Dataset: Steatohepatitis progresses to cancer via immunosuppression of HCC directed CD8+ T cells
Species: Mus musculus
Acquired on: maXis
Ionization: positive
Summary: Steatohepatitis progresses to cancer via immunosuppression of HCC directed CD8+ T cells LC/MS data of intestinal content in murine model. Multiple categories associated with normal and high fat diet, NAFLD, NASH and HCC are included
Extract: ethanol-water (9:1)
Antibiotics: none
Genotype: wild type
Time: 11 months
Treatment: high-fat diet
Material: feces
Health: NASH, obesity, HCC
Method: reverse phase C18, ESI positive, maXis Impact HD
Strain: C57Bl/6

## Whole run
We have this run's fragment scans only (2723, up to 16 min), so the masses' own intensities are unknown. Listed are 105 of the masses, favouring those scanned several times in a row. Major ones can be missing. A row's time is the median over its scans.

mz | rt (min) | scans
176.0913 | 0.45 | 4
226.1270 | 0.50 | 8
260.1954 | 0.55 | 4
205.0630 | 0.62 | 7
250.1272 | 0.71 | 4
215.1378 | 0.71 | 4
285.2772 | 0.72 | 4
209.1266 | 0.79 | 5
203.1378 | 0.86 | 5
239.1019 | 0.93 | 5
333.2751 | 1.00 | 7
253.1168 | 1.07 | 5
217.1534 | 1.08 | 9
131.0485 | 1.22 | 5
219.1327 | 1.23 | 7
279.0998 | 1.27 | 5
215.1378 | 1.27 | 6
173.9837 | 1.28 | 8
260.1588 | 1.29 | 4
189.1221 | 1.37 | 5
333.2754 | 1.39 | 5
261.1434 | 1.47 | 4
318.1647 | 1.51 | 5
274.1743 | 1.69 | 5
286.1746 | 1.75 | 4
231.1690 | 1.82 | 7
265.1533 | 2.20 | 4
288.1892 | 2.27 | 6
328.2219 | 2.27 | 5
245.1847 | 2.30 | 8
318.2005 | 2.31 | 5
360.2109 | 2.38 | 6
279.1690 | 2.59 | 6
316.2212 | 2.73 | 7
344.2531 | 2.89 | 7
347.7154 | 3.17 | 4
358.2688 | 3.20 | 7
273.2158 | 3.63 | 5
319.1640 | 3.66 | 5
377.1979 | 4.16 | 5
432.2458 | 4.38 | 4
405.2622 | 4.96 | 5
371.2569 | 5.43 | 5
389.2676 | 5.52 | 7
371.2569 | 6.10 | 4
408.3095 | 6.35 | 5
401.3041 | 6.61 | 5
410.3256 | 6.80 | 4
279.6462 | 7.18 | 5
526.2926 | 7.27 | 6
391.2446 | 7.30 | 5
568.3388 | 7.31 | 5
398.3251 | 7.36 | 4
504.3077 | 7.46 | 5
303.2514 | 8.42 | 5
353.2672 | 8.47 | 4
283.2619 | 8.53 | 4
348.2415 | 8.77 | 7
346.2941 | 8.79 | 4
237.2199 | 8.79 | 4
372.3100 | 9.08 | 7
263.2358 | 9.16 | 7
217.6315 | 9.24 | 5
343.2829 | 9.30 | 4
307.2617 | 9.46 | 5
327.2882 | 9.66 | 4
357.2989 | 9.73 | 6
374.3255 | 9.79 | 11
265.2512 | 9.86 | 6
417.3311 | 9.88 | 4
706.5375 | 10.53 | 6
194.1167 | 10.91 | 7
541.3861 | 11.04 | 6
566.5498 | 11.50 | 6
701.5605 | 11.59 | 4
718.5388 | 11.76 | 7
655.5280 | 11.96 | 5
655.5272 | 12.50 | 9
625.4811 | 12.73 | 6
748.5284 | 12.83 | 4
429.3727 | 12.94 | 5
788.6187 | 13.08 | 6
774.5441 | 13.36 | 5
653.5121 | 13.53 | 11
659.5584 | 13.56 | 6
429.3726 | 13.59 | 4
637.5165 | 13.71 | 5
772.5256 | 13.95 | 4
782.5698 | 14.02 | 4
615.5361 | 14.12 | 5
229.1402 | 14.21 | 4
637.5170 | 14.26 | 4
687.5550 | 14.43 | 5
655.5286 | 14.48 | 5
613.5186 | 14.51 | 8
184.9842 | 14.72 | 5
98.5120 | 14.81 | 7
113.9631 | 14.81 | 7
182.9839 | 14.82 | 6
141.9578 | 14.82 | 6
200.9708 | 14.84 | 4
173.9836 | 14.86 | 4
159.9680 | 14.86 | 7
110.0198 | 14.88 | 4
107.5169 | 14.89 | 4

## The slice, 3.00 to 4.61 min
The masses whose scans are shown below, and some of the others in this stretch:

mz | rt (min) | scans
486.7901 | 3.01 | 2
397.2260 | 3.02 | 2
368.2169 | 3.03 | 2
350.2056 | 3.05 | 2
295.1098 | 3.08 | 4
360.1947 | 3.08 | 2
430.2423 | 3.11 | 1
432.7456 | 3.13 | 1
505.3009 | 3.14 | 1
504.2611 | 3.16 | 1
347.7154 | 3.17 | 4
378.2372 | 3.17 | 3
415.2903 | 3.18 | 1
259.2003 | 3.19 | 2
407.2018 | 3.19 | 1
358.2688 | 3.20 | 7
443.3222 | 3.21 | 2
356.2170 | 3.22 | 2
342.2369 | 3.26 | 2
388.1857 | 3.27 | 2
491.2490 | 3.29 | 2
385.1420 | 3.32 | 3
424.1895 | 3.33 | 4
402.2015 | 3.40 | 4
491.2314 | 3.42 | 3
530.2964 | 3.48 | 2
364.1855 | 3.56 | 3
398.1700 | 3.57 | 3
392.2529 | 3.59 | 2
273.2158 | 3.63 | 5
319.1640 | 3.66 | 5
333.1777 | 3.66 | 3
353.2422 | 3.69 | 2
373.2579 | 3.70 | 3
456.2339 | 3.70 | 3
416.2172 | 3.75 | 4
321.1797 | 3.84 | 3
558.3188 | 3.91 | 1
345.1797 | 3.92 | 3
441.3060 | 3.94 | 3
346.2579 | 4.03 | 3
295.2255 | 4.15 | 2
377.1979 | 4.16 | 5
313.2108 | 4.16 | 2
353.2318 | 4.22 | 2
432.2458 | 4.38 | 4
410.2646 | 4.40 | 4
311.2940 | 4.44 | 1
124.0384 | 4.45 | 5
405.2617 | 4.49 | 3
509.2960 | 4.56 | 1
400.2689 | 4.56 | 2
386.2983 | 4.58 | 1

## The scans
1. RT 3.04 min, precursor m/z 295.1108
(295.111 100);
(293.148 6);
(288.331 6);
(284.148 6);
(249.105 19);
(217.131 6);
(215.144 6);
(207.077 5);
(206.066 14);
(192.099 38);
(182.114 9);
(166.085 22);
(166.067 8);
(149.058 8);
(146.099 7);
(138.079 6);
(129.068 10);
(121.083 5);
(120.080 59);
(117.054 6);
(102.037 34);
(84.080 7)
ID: Ion formula probably C14H19N2O3S+.
Candidates for C14H18N2O3S [M+H]+, with the chance of each: 14% CC1NC(C(=O)NC(Cc2ccccc2)C(=O)O)CS1; 86% other
Fragment ions: 295.111 C14H19N2O3S+ precursor; 249.105 C13H17N2OS+ (CH2O2 lost); 217.131 C13H17N2O+ (CH2O2S lost); 192.099 C11H14NO2+ (C3H5NOS lost); 166.085 C9H12NO2+ (C5H7NOS lost); 166.067 C9H12NS+ (C5H7NO3 lost); 149.058 C9H9O2+ (C5H10N2OS lost); 129.068 C10H9+ (C4H10N2O3S lost); 120.080 C8H10N+ (C6H9NO3S lost); 117.054 C5H9O3+ (C9H10N2S lost); 102.037 C4H8NS+ (C10H11NO3 lost); 84.080 C5H10N+

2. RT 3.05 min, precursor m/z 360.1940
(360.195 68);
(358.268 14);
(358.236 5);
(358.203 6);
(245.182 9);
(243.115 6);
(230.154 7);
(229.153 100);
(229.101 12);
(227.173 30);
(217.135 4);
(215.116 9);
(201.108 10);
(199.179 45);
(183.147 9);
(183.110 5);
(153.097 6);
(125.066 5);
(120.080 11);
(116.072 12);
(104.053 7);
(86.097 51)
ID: Likely formula C16H29N3O4S ([M+H]+, ion C16H30N3O4S+).
Candidates for C16H29N3O4S [M+H]+, with the chance of each: 15% Met-Pro-Ile, CCC(C)C(NC(=O)C1CCCN1C(=O)C(N)CCSC)C(=O)O; 5% Met-Pro-Leu, CSCCC(N)C(=O)N1CCCC1C(=O)NC(CC(C)C)C(=O)O; 80% other
Fragment ions: 360.195 C16H30N3O4S+ precursor; 243.115 C11H19N2O2S+ (C5H11NO2 lost); 229.153 C11H21N2O3+ (C5H9NOS lost); 227.173 C12H23N2O2+ (C4H7NO2S lost); 217.135 C10H21N2OS+ (C6H9NO3 lost); 215.116 C13H15N2O+; 199.179 C11H23N2O+ (C5H7NO3S lost); 183.147 C10H19N2O+ (C6H11NO3S lost); 120.080 C8H10N+; 104.053 C4H10NS+; 86.097 C5H12N+

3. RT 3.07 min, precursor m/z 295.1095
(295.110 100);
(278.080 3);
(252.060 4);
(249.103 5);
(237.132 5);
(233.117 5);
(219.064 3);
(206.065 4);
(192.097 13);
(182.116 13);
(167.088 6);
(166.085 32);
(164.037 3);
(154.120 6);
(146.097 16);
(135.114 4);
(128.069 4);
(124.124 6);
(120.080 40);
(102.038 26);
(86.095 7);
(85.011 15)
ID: Likely formula C14H18N2O3S ([M+H]+, ion C14H19N2O3S+). Class: Carboxylic acids and derivatives.
Candidates for C14H18N2O3S [M+H]+, with the chance of each: 47% CC1NC(C(=O)NC(Cc2ccccc2)C(=O)O)CS1; 53% other
Fragment ions: 295.110 C14H19N2O3S+ precursor; 249.103 C13H17N2OS+ (CH2O2 lost); 233.117 C14H17O3+ (H2N2S lost); 182.116 C10H16NO2+ (C4H3NOS lost); 166.085 C9H12NO2+ (C5H7NOS lost); 164.037 C5H10NO3S+ (C9H9N lost); 146.097 C10H12N+ (C4H7NO3S lost); 128.069 C6H10NO2+ (C8H9NOS lost); 120.080 C8H10N+ (C6H9NO3S lost); 102.038 C4H8NS+ (C10H11NO3 lost); 86.095 C5H12N+; 85.011 C4H5S+

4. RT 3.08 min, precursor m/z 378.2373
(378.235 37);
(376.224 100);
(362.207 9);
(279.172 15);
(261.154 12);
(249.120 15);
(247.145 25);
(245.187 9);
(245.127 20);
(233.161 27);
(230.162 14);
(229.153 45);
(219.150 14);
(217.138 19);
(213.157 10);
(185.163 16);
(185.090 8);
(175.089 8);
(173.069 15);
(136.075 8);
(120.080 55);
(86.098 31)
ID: Ion formula C20H32N3O4+; adduct and structure open. Class: Polypeptides.
Fragment ions: 378.235 C20H32N3O4+ precursor; 362.207 C19H28N3O4+ (CH4 lost); 249.120 C13H17N2O3+ (C7H15NO lost); 247.145 C14H19N2O2+ (C6H13NO2 lost); 245.127 C14H17N2O2+ (C6H15NO2 lost); 229.153 C11H21N2O3+ (C9H11NO lost); 219.150 C13H19N2O+ (C7H13NO3 lost); 185.163 C10H21N2O+ (C10H11NO3 lost); 185.090 C8H13N2O3+ (C12H19NO lost); 173.069 C10H9N2O+; 136.075 C8H10NO+; 120.080 C8H10N+

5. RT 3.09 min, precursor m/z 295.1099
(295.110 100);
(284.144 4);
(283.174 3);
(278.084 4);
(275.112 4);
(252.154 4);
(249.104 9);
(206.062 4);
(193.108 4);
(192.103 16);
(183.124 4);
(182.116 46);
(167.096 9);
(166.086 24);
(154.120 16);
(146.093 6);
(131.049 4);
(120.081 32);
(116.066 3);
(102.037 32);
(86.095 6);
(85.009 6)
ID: Likely formula C14H18N2O3S ([M+H]+, ion C14H19N2O3S+).
Candidates for C14H18N2O3S [M+H]+, with the chance of each: 47% CC1NC(C(=O)NC(Cc2ccccc2)C(=O)O)CS1; 53% other
Fragment ions: 295.110 C14H19N2O3S+ precursor; 278.084 C14H16NO3S+ (NH3 lost); 249.104 C13H17N2OS+ (CH2O2 lost); 206.062 C11H12NOS+ (C3H7NO2 lost); 182.116 C10H16NO2+ (C4H3NOS lost); 166.086 C9H12NO2+ (C5H7NOS lost); 154.120 C9H16NO+ (C5H3NO2S lost); 131.049 C9H7O+ (C5H12N2O2S lost); 120.081 C8H10N+ (C6H9NO3S lost); 102.037 C4H8NS+ (C10H11NO3 lost); 86.095 C5H12N+; 85.009 C4H5S+

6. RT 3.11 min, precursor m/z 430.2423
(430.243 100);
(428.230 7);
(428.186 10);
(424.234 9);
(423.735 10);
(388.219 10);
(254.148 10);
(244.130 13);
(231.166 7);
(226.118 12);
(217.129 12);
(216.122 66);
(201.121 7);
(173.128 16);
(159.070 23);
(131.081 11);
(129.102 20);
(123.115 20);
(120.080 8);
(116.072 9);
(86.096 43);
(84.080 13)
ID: Tentatively COC(=O)CCC(=O)OCCN1C(C)(C)CC(OC(=O)CCC(=O)OC)CC1(C)C (C21H35NO8, [M+H]+). Class: Carboxylic acids and derivatives. This scan alone may not settle the call.
Candidates for C21H35NO8 [M+H]+, with the chance of each: 63% COC(=O)CCC(=O)OCCN1C(C)(C)CC(OC(=O)CCC(=O)OC)CC1(C)C; 37% other
Fragment ions: 430.243 C21H36NO8+ precursor; 216.122 C10H18NO4+; 123.115 C9H15+; 120.080 C8H10N+; 86.096 C5H12N+; 84.080 C5H10N+

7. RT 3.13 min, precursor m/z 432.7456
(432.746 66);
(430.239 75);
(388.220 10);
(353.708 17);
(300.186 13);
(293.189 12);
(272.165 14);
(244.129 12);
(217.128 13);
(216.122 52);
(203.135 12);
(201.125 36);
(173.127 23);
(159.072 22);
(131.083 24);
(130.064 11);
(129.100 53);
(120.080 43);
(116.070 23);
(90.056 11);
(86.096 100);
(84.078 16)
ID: Small ions: 116.070 C5H10NO2+, 90.056 C3H8NO2+, 86.096 C5H12N+.

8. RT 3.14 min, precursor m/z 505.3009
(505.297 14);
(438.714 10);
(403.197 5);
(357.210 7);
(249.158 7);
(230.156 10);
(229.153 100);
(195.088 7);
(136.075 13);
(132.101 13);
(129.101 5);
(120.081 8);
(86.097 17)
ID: Likely formula C26H40N4O6 ([M+H]+, ion C26H41N4O6+). This scan alone may not settle the call.
Fragment ions: 505.297 C26H41N4O6+ precursor; 403.197 C20H27N4O5+ (C6H14O lost); 357.210 C16H29N4O5+ (C10H12O lost); 249.158 C14H21N2O2+; 229.153 C11H21N2O3+; 136.075 C8H10NO+; 132.101 C6H14NO2+; 129.101 C6H13N2O+; 120.081 C8H10N+; 86.097 C5H12N+

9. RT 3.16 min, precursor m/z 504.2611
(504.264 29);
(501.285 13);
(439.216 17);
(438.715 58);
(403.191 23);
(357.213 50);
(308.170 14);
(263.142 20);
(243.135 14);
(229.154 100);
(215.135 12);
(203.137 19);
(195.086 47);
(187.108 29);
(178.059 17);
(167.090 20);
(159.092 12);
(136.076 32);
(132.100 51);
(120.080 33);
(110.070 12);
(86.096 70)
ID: Ion formula probably C24H42NO8S+. This spectrum alone may not be enough to confirm it.
Fragment ions: 504.264 C24H42NO8S+ precursor; 439.216 C23H35O6S+; 403.191 C23H31O4S+; 308.170 C13H26NO7+ (C11H16OS lost); 263.142 C19H19O+; 243.135 C16H19O2+; 195.086 C7H15O6+; 167.090 C6H15O5+

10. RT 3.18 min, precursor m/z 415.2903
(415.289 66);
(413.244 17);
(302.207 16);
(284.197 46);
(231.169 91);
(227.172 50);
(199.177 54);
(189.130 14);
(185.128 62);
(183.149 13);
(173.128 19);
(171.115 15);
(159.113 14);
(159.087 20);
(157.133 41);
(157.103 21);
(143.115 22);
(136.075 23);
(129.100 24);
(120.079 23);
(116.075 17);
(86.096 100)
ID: Likely formula C20H38N4O5 ([M+H]+, ion C20H39N4O5+). This scan alone may not settle the call.
Fragment ions: 415.289 C20H39N4O5+ precursor; 302.207 C14H28N3O4+ (C6H11NO lost); 284.197 C14H26N3O3+ (C6H13NO2 lost); 231.169 C11H23N2O3+ (C9H16N2O2 lost); 227.172 C12H23N2O2+ (C8H16N2O3 lost); 185.128 C9H17N2O2+; 183.149 C10H19N2O+; 173.128 C8H17N2O2+; 171.115 C13H15+; 159.113 C7H15N2O2+; 159.087 C5H11N4O2+; 157.133 C8H17N2O+; 136.075 C8H10NO+; 129.100 C6H13N2O+; 120.079 C8H10N+; 86.096 C5H12N+

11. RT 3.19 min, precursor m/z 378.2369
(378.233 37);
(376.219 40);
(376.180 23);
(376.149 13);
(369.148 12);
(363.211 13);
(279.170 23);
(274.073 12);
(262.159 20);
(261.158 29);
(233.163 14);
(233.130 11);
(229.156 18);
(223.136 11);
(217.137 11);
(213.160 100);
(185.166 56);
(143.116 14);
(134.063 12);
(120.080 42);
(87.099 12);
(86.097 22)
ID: Ion formula probably C20H32N3O4+.
Candidates for C20H31N3O4 [M+H]+, with the chance of each: 7% Val-Ile-Phe, CCC(C)C(NC(=O)C(N)C(C)C)C(=O)NC(Cc1ccccc1)C(=O)O; 4% Val-Leu-Phe, CC(C)CC(NC(=O)C(N)C(C)C)C(=O)NC(Cc1ccccc1)C(=O)O; 4% Ile-Val-Phe, CCC(C)C(N)C(=O)NC(C(=O)NC(Cc1ccccc1)C(=O)O)C(C)C; 3% Leu-Val-Phe, CC(C)CC(N)C(=O)NC(C(=O)NC(Cc1ccccc1)C(=O)O)C(C)C; 82% other
Fragment ions: 378.233 C20H32N3O4+ precursor; 279.170 C15H23N2O3+ (C5H9NO lost); 262.159 C19H20N+; 261.158 C15H21N2O2+ (C5H11NO2 lost); 233.163 C14H21N2O+ (C6H11NO3 lost); 233.130 C18H17+; 213.160 C11H21N2O2+ (C9H11NO2 lost); 143.116 C7H15N2O+; 120.080 C8H10N+; 86.097 C5H12N+

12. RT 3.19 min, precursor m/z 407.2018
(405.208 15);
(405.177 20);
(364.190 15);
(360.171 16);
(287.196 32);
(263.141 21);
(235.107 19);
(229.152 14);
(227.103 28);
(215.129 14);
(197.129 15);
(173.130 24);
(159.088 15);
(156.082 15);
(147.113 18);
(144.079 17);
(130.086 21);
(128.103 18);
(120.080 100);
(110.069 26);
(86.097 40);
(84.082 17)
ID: Small ions: 86.097 C5H12N+.

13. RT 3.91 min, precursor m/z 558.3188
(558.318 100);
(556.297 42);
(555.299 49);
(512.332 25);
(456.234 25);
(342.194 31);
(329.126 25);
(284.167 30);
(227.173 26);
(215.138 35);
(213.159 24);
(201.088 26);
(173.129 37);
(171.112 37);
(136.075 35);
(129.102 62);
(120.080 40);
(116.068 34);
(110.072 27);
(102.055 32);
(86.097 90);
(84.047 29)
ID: Ion formula probably C30H49KNO6+. This ion alone may not settle the call.

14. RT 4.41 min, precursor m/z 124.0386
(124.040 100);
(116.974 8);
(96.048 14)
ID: Ion formula C6H6NO2+; adduct and structure open. This scan alone may not settle the call.

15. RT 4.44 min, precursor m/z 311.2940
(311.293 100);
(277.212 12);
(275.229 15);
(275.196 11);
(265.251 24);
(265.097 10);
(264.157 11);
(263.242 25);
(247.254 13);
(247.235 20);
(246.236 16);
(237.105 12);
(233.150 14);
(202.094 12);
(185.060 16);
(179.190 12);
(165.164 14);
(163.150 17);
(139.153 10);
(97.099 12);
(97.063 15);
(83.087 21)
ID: Ion formula probably C20H39O2+. This scan alone may not settle the call. Much of the strong signal is not assigned to this ion.

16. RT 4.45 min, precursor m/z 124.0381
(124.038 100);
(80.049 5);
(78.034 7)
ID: [M+H]+ of C6H5NO2; a weak lead is nicotinic acid, O=C(O)c1cccnc1 or something close to it. Class: Pyridines and derivatives.
Candidates for C6H5NO2 [M+H]+, with the chance of each: 43% nicotinic acid, O=C(O)c1cccnc1; 57% other
Fragment ions: 124.038 C6H6NO2+ precursor; 80.049 C5H6N+ (CO2 lost); 78.034 C5H4N+ (CH2O2 lost)

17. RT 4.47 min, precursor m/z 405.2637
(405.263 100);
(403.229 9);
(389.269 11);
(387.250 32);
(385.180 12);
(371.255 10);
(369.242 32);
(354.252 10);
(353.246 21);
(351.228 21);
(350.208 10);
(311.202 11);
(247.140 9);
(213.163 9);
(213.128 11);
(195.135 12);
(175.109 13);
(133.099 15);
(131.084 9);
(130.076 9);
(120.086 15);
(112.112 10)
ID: Ion formula probably C24H37O5+. Class: Steroids and steroid derivatives.
Fragment ions: 405.263 C24H37O5+ precursor; 387.250 C24H35O4+ (H2O lost); 369.242 C24H33O3+ (2 H2O lost); 351.228 C24H31O2+ (3 H2O lost); 311.202 C21H27O2+; 213.163 C16H21+ (C8H16O5 lost); 213.128 C15H17O+ (C9H20O4 lost); 175.109 C12H15O+; 133.099 C10H13+; 131.084 C10H11+

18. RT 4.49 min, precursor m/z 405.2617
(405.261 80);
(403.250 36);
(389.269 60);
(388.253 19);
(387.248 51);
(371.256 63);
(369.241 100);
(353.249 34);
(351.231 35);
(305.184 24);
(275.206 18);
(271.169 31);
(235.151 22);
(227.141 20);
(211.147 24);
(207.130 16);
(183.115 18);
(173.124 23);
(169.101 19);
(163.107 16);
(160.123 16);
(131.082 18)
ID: Precursor loses H2O to 387.248, 2 H2O to 369.241, 3 H2O to 351.231. Small ions: 169.101 C13H13+.

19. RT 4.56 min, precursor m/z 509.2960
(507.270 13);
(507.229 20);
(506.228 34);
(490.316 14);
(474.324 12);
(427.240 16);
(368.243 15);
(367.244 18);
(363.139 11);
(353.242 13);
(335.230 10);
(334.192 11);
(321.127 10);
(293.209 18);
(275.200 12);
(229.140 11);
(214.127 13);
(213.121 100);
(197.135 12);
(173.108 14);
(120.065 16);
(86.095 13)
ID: Small ions: 120.065 C4H10NO3+, 86.095 C5H12N+.

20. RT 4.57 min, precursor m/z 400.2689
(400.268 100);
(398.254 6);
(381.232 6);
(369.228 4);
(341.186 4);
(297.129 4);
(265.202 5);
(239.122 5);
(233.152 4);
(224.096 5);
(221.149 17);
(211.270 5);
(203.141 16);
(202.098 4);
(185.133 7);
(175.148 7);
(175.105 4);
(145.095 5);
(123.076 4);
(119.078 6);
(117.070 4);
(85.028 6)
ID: Ion formula probably C21H38NO6+. This scan alone may not settle the call.

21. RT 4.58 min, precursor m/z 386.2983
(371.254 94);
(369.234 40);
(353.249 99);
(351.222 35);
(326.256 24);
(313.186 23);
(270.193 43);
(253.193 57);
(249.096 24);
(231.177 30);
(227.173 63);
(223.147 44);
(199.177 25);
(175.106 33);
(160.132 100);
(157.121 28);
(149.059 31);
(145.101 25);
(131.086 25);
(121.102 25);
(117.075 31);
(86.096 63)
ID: Small ions: 145.101 C11H13+, 131.086 C10H11+, 86.096 C5H12N+.

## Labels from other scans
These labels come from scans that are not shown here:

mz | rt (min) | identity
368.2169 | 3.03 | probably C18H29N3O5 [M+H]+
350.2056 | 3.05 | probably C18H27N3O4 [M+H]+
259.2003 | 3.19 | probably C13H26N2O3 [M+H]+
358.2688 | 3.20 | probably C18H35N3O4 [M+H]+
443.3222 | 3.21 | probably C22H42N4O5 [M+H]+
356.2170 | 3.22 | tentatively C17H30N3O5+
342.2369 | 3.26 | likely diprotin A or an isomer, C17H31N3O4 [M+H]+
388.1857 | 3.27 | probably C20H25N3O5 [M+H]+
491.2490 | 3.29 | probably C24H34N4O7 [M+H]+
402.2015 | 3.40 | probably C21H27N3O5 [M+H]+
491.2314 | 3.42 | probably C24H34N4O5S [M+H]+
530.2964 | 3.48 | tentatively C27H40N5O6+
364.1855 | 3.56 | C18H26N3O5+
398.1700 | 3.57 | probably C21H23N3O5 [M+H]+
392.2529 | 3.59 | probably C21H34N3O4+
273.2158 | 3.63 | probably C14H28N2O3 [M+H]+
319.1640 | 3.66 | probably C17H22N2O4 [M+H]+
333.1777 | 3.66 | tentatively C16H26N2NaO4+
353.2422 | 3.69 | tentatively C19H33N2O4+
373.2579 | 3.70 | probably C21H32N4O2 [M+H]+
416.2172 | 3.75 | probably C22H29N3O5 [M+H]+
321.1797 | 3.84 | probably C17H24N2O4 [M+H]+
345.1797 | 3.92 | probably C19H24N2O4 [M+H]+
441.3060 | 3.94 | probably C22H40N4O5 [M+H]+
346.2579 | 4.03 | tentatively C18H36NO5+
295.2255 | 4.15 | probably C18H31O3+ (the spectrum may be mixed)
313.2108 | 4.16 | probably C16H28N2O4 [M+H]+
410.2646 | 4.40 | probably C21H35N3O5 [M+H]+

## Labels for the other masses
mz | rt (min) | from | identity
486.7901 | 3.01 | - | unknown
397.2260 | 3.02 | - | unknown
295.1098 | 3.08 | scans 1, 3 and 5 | probably C14H18N2O3S [M+H]+
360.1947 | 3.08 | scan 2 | probably C16H29N3O4S [M+H]+
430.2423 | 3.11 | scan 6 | tentatively COC(=O)CCC(=O)OCCN1C(C)(C)CC(OC(=O)CCC(=O)OC)CC1(C)C, C21H35NO8 [M+H]+, usually a lab contaminant
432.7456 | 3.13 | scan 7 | unknown
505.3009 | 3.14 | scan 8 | probably C26H40N4O6 [M+H]+
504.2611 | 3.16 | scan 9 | tentatively C24H42NO8S+
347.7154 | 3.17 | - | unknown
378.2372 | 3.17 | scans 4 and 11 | C20H32N3O4+
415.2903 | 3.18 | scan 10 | probably C20H38N4O5 [M+H]+
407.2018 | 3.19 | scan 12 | unknown
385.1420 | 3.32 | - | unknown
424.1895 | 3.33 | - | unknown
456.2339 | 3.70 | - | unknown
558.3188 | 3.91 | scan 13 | tentatively C30H49KNO6+
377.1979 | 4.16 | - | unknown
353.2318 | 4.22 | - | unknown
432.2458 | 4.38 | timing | probably [M+Na]+ of the molecule that gives 410.2646 (C21H35N3O5)
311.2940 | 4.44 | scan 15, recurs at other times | tentatively C20H39O2+ (the spectrum may be mixed) (perhaps background, or a peak's tail)
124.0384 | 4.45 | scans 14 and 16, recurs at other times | tentatively nicotinic acid or an isomer, C6H5NO2 [M+H]+ (perhaps background, or a peak's tail)
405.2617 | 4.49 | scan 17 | tentatively C24H37O5+
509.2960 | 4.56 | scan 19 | unknown
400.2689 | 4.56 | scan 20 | tentatively C21H38NO6+
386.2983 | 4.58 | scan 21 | unknown

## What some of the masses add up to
- At 4.40 min, 2 masses probably come from one molecule, C21H35N3O5: 410.2646 [M+H]+ and 432.2458 [M+Na]+.